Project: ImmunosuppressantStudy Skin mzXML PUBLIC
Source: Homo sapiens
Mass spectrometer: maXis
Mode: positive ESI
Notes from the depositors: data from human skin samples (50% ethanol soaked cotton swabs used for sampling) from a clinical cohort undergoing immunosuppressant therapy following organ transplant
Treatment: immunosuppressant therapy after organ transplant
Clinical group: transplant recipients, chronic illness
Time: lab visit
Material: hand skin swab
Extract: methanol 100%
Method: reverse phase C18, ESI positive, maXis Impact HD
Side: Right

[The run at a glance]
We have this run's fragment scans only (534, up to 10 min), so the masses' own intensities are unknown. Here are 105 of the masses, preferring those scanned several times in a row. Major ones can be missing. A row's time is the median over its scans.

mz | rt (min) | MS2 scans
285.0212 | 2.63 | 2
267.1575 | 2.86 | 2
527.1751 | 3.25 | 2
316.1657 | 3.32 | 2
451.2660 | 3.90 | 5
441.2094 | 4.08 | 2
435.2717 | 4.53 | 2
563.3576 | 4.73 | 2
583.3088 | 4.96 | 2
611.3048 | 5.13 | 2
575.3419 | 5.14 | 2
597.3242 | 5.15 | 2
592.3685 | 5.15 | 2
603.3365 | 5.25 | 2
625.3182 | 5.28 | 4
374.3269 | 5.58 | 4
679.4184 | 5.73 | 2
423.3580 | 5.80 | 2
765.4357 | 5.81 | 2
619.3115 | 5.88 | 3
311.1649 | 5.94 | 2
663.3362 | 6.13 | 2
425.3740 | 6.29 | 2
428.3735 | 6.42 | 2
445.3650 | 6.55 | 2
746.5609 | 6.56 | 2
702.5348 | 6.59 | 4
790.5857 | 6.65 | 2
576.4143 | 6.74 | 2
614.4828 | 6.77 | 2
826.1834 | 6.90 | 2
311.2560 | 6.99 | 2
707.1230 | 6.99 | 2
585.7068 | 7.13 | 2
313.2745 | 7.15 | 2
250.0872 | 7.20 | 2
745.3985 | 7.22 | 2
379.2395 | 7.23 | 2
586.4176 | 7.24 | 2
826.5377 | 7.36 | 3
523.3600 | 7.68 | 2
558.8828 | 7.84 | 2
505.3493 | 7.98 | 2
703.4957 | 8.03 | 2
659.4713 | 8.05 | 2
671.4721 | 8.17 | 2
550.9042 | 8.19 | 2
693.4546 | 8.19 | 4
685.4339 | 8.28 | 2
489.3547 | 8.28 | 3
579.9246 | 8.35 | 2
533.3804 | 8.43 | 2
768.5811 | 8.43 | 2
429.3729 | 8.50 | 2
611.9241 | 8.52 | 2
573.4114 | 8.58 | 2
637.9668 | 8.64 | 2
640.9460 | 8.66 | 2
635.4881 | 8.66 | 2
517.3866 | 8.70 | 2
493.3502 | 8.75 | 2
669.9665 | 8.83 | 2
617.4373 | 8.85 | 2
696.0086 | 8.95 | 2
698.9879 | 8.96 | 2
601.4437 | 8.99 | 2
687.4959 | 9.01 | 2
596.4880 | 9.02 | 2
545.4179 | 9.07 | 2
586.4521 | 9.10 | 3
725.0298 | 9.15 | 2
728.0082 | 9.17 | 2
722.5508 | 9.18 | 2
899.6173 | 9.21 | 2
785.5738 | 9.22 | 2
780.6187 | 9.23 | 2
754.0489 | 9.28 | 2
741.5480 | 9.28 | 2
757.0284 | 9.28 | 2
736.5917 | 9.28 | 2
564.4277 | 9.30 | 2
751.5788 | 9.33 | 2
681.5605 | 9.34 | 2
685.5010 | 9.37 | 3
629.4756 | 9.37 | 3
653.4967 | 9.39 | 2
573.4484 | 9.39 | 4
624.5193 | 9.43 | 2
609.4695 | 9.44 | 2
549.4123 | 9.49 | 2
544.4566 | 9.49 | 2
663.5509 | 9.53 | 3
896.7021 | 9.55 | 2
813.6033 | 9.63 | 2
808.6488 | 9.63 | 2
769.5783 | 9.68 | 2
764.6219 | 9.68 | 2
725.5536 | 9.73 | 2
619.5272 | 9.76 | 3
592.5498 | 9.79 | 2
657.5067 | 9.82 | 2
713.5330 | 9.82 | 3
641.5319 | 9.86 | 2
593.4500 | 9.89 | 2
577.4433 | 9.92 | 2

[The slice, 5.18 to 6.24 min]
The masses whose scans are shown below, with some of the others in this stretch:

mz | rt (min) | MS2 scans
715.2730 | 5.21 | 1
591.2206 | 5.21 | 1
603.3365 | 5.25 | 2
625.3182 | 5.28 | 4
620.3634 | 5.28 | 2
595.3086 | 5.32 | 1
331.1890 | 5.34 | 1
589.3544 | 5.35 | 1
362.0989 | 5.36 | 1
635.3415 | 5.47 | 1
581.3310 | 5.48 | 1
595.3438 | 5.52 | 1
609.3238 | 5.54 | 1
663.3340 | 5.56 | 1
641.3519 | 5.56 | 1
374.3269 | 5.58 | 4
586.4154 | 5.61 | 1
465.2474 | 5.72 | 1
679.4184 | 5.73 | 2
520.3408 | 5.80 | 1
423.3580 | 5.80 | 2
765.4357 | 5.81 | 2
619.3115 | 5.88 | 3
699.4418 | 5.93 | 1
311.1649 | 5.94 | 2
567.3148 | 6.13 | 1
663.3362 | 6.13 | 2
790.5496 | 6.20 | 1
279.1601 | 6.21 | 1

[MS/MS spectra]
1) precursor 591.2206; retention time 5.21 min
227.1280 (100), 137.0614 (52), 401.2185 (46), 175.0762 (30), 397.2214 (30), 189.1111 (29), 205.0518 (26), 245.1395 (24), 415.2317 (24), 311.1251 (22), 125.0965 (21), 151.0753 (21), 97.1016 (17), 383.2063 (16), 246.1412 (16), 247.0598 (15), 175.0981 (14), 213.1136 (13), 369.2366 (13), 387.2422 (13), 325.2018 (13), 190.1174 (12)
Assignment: Fragments with one fitting formula: 125.0965 C8H13O+, 97.1016 C7H13+.

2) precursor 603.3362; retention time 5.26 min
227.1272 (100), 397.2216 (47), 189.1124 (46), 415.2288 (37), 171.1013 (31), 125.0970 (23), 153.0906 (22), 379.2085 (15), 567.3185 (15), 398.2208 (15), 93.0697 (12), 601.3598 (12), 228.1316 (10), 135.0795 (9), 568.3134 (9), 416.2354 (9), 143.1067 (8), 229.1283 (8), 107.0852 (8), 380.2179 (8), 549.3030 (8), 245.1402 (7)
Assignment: Ion formula probably C30H51O12+.
Assigned peaks:
- m/z 567.3185 C30H47O10+ (2 H2O lost)
- m/z 549.3030 C30H45O9+ (3 H2O lost)
- m/z 397.2216 C21H33O7+
- m/z 227.1272 C12H19O4+
- m/z 189.1124 C9H17O4+
- m/z 171.1013 C9H15O3+
- m/z 153.0906 C9H13O2+
- m/z 143.1067 C8H15O2+
- m/z 135.0795 C9H11O+
- m/z 125.0970 C8H13O+
- m/z 107.0852 C8H11+
- m/z 93.0697 C7H9+

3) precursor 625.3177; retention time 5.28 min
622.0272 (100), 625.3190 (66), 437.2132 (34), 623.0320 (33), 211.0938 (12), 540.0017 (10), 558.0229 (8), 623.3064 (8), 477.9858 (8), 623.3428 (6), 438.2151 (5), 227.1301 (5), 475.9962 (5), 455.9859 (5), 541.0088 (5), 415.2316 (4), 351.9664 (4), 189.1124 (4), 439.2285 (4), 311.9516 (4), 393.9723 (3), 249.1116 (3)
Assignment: Composition C30H50NaO12+; not identified further. Much of the strong signal is not assigned to this ion.

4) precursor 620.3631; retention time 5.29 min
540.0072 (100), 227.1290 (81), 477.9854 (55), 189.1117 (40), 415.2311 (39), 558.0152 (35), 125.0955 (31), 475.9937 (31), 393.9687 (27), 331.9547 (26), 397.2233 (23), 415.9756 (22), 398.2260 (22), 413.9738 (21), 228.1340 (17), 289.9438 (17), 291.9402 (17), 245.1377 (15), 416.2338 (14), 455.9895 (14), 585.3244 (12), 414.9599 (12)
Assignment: Composition C30H54NO12+; not identified further. Much of the strong signal is not assigned to this ion.

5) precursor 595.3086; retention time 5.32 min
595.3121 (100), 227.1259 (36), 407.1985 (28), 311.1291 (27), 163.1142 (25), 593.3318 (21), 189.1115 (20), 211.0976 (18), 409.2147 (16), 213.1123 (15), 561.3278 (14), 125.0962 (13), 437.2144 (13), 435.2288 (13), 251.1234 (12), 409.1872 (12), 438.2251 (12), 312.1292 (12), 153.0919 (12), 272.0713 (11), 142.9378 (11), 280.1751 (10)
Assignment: Fragments with one fitting formula: 153.0919 C9H13O2+.

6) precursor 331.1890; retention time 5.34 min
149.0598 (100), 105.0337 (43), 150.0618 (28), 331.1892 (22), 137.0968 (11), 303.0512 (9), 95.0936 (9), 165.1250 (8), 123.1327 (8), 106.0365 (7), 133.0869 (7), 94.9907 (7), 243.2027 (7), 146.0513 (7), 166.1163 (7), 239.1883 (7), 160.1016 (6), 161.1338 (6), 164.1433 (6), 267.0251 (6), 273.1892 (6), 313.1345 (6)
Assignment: C18H28NaO4+; most likely C18H28O4 as [M+Na]+. No structure assigned. Confidence 0.74.
Assigned peaks:
- m/z 331.1892 C18H28NaO4+ (precursor)
- m/z 165.1250 C9H18NaO+
- m/z 149.0598 C9H9O2+
- m/z 137.0968 C9H13O+
- m/z 105.0337 C7H5O+
Candidates for C18H28O4 [M+Na]+, with the chance of each:
- 2-(2-heptoxyethoxy)ethyl benzoate, CCCCCCCOCCOCCOC(=O)c1ccccc1 39%
- other 61%

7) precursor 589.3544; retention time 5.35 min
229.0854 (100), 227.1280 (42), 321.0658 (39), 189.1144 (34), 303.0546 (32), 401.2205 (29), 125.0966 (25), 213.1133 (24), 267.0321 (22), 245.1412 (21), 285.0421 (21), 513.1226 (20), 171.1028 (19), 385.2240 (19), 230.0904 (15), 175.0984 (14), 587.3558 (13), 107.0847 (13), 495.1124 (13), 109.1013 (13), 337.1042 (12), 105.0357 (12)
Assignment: Fragments with one fitting formula: 125.0966 C8H13O+, 109.1013 C8H13+.

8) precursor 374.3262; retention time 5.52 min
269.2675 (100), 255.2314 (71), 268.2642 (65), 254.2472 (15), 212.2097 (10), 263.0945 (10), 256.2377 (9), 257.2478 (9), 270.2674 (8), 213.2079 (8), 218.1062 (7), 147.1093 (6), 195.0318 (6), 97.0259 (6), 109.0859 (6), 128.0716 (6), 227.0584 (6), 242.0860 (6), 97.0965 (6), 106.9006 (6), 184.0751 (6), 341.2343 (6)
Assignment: Ion formula probably C21H44NO4+. Confidence 0.73.
Assigned peaks:
- m/z 268.2642 C17H34NO+
- m/z 257.2478 C16H33O2+
- m/z 255.2314 C16H31O2+
- m/z 254.2472 C16H32NO+
- m/z 128.0716 C6H10NO2+

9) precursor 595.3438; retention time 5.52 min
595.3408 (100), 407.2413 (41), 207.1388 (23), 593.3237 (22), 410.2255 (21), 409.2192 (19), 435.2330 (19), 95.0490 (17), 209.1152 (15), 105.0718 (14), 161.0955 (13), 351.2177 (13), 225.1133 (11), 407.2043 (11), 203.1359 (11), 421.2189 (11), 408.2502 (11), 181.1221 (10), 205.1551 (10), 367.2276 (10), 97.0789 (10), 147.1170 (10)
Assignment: Fragments with one fitting formula: 147.1170 C11H15+.

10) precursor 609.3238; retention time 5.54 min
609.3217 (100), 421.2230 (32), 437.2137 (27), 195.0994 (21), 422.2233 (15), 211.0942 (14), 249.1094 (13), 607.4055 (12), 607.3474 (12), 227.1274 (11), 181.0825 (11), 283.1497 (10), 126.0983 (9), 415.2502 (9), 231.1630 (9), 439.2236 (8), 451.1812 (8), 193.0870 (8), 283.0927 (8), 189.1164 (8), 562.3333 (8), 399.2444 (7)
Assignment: Ion formula probably C30H50NaO11+.
Assigned peaks:
- m/z 609.3217 C30H50NaO11+ (precursor)
- m/z 437.2137 C21H34NaO8+
- m/z 421.2230 C23H33O7+
- m/z 283.1497 C22H19+
- m/z 249.1094 C12H18NaO4+
- m/z 227.1274 C12H19O4+
- m/z 211.0942 C9H16NaO4+
- m/z 195.0994 C9H16NaO3+
- m/z 193.0870 C11H13O3+
- m/z 181.0825 C8H14NaO3+

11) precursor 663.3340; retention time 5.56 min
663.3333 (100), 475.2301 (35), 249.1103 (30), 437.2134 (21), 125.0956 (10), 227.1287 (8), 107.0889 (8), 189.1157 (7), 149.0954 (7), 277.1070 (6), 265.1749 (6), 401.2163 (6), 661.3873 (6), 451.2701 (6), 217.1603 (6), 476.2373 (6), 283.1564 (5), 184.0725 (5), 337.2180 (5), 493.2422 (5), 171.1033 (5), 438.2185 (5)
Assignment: C33H52NaO12+; most likely C33H52O12 as [M+Na]+. No structure assigned. This ion alone may not settle the call. Confidence 0.81.
Assigned peaks:
- m/z 663.3333 C33H52NaO12+ (precursor)
- m/z 476.2373 C24H37NaO8+•
- m/z 451.2701 C25H39O7+
- m/z 437.2134 C21H34NaO8+
- m/z 337.2180 C23H29O2+
- m/z 277.1070 C15H17O5+
- m/z 249.1103 C12H18NaO4+
- m/z 227.1287 C12H19O4+
- m/z 149.0954 C10H13O+
- m/z 125.0956 C8H13O+

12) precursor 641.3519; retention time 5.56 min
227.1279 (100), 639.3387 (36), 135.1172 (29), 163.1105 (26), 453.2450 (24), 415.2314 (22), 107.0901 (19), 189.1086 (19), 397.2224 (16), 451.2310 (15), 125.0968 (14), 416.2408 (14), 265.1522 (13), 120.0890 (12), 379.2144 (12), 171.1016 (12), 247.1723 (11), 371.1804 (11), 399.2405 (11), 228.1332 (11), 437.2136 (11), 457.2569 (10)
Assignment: Appears at about the same time as scan 11, and the two masses fit one molecule, C33H52O12, as [M+Na]+ there and [M+H]+ here. The ion is then C33H53O12+.
Assigned peaks:
- m/z 451.2310 C24H35O8+
- m/z 416.2408 C21H36O8+•
- m/z 415.2314 C21H35O8+
- m/z 399.2405 C21H35O7+
- m/z 397.2224 C21H33O7+
- m/z 227.1279 C12H19O4+
- m/z 171.1016 C9H15O3+
- m/z 135.1172 C10H15+
- m/z 125.0968 C8H13O+

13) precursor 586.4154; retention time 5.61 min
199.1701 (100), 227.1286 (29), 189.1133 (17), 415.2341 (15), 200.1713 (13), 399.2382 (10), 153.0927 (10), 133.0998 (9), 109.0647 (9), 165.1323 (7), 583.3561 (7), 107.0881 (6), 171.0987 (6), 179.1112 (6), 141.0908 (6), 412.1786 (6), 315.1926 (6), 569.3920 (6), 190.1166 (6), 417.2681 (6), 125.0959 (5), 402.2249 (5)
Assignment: Tentatively CCCCCCCCCC(=O)OCCOCCOCCOCCOCCOCCOCCOCCOCCO (C28H56O11, [M+NH4]+). This scan alone may not settle the call. Confidence 0.70.
Assigned peaks:
- m/z 569.3920 C28H57O11+ (NH3 lost)
- m/z 227.1286 C12H19O4+
- m/z 199.1701 C12H23O2+
- m/z 189.1133 C9H17O4+
- m/z 141.0908 C8H13O2+
- m/z 125.0959 C8H13O+
- m/z 109.0647 C7H9O+
Candidates for C28H56O11 [M+NH4]+, with the chance of each:
- CCCCCCCCCC(=O)OCCOCCOCCOCCOCCOCCOCCOCCOCCO 70%
- other 30%

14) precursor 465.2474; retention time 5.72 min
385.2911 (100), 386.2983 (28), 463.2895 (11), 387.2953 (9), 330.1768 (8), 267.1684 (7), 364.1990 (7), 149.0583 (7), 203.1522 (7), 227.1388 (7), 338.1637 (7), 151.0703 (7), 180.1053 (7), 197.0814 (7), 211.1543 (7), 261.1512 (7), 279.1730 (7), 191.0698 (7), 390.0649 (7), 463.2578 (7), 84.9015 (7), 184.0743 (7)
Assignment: C20H42NaO8S+; most likely C20H42O8S as [M+Na]+. No structure assigned. This scan alone may not settle the call. Confidence 0.71.
Assigned peaks:
- m/z 385.2911 C20H42NaO5+ (SO3 lost)
- m/z 261.1512 C13H25O3S+
- m/z 197.0814 C10H13O4+
- m/z 191.0698 C11H11O3+
Candidates for C20H42O8S [M+Na]+, with the chance of each:
- CCCCCCCCCCCCOCCOCCOCCOCCOS(=O)(=O)O 15%
- other 85%

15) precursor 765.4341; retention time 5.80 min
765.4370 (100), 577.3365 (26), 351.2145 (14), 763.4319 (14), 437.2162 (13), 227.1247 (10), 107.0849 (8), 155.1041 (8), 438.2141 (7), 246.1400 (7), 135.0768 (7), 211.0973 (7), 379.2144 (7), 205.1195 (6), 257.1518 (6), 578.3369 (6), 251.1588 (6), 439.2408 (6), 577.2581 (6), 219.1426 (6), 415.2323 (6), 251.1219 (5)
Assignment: Fragments with one fitting formula: 107.0849 C8H11+.

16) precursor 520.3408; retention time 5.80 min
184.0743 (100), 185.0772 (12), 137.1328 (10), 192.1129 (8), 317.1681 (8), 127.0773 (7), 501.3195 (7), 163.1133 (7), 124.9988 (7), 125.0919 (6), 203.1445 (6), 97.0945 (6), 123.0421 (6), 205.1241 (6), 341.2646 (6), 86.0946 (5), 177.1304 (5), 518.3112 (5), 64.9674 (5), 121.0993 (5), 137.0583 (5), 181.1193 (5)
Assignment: A weak lead: LPC 18:2, C26H50NO7P, [M+H]+. Confidence 0.58.
Assigned peaks:
- m/z 203.1445 C14H19O+
- m/z 184.0743 C5H15NO4P+
- m/z 137.1328 C10H17+
- m/z 124.9988 C2H6O4P+

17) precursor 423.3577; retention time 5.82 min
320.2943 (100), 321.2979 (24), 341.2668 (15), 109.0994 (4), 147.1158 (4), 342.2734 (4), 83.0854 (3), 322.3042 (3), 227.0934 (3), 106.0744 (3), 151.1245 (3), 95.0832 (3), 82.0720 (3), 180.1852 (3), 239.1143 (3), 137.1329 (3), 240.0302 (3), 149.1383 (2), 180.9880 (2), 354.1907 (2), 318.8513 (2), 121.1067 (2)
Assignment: [M+H]+ of C25H46N2O3; a weak lead is CCCCCC=CCC=CCCCCCCCC(=O)NCCC[N+](C)(C)CC(=O)[O-] or something close to it. This scan alone may not settle the call. Confidence 0.60.
Assigned peaks:
- m/z 320.2943 C21H38NO+

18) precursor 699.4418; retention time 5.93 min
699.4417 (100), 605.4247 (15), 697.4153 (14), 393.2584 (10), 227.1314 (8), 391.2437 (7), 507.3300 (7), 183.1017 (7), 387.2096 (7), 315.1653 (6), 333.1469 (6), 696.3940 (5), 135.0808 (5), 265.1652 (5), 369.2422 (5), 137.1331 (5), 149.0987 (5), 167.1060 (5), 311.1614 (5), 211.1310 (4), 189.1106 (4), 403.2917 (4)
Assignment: Fragments with one fitting formula: 137.1331 C10H17+, 135.0808 C9H11O+.

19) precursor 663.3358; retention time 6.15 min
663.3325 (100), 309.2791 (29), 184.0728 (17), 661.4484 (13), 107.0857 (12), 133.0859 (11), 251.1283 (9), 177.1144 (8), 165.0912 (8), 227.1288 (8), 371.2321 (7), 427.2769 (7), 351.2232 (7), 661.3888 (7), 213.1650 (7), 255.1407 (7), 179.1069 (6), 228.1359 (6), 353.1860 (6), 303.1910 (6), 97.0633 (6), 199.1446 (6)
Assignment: Fragments with one fitting formula: 107.0857 C8H11+.

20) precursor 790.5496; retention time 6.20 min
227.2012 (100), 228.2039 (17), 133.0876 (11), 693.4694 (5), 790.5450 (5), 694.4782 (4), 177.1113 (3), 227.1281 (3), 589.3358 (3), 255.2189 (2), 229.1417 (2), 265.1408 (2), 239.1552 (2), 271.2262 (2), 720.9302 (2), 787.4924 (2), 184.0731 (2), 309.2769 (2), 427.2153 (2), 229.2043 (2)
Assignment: Likely CCCCCCCCCCCC(=O)OCCOCCOCCOCCOCCOCCOCCOCCOCCOCCOCCOCCOCCO or a close isomer (C38H76O15, [M+NH4]+). Confidence 0.70.
Assigned peaks:
- m/z 790.5450 C38H80NO15+ (precursor)
- m/z 694.4782 C35H68NO12+
- m/z 227.2012 C14H27O2+

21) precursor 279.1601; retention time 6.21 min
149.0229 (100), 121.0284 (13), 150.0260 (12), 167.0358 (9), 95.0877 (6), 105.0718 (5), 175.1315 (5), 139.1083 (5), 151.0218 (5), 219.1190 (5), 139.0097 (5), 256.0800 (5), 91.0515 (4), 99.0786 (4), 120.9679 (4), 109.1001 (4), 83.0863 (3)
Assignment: C16H23O4+; most likely C16H22O4 as [M+H]+. No structure assigned. Confidence 0.83.
Assigned peaks:
- m/z 149.0229 C8H5O3+
- m/z 121.0284 C7H5O2+
Candidates for C16H22O4 [M+H]+, with the chance of each:
- Diisobutyl phthalate, CC(C)COC(=O)c1ccccc1C(=O)OCC(C)C 13%
- Dibutyl phthalate, CCCCOC(=O)c1ccccc1C(=O)OCCCC 8%
- other 79%

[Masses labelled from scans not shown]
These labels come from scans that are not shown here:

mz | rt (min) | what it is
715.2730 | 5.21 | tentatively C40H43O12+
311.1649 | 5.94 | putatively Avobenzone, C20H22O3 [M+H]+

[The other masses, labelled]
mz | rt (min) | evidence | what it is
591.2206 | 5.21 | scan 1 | no label
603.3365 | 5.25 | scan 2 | tentatively C30H51O12+
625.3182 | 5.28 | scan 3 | probably C30H50NaO12+ (the spectrum may be mixed)
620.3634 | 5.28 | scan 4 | probably C30H54NO12+ (the spectrum may be mixed)
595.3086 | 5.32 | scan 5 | no label
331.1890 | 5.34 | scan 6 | probably C18H28O4 [M+Na]+
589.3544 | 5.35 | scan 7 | no label
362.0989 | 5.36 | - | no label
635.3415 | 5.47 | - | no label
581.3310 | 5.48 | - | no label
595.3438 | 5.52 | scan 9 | no label
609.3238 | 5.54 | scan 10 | tentatively C30H50NaO11+
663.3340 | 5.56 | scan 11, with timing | probably [M+Na]+ of the molecule that gives 641.3519 (C33H52O12)
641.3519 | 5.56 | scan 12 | probably C33H52O12 [M+H]+
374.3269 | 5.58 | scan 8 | tentatively C21H44NO4+
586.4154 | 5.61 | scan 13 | tentatively CCCCCCCCCC(=O)OCCOCCOCCOCCOCCOCCOCCOCCOCCO, C28H56O11 [M+NH4]+, usually a lab contaminant
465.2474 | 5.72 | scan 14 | probably C20H42O8S [M+Na]+
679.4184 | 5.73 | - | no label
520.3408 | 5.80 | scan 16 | tentatively LPC 18:2, C26H50NO7P [M+H]+
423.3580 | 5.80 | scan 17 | tentatively CCCCCC=CCC=CCCCCCCCC(=O)NCCC[N+](C)(C)CC(=O)[O-] or an isomer, C25H46N2O3 [M+H]+
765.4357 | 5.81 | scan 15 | no label
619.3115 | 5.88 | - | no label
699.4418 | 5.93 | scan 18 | no label
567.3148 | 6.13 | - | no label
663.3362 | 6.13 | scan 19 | no label
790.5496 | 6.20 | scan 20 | likely CCCCCCCCCCCC(=O)OCCOCCOCCOCCOCCOCCOCCOCCOCCOCCOCCOCCOCCO or an isomer, C38H76O15 [M+NH4]+, usually a lab contaminant
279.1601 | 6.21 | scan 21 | probably C16H22O4 [M+H]+

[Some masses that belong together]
- At 5.56 min, 2 masses probably come from one molecule, C33H52O12: 641.3519 [M+H]+ and 663.3340 [M+Na]+.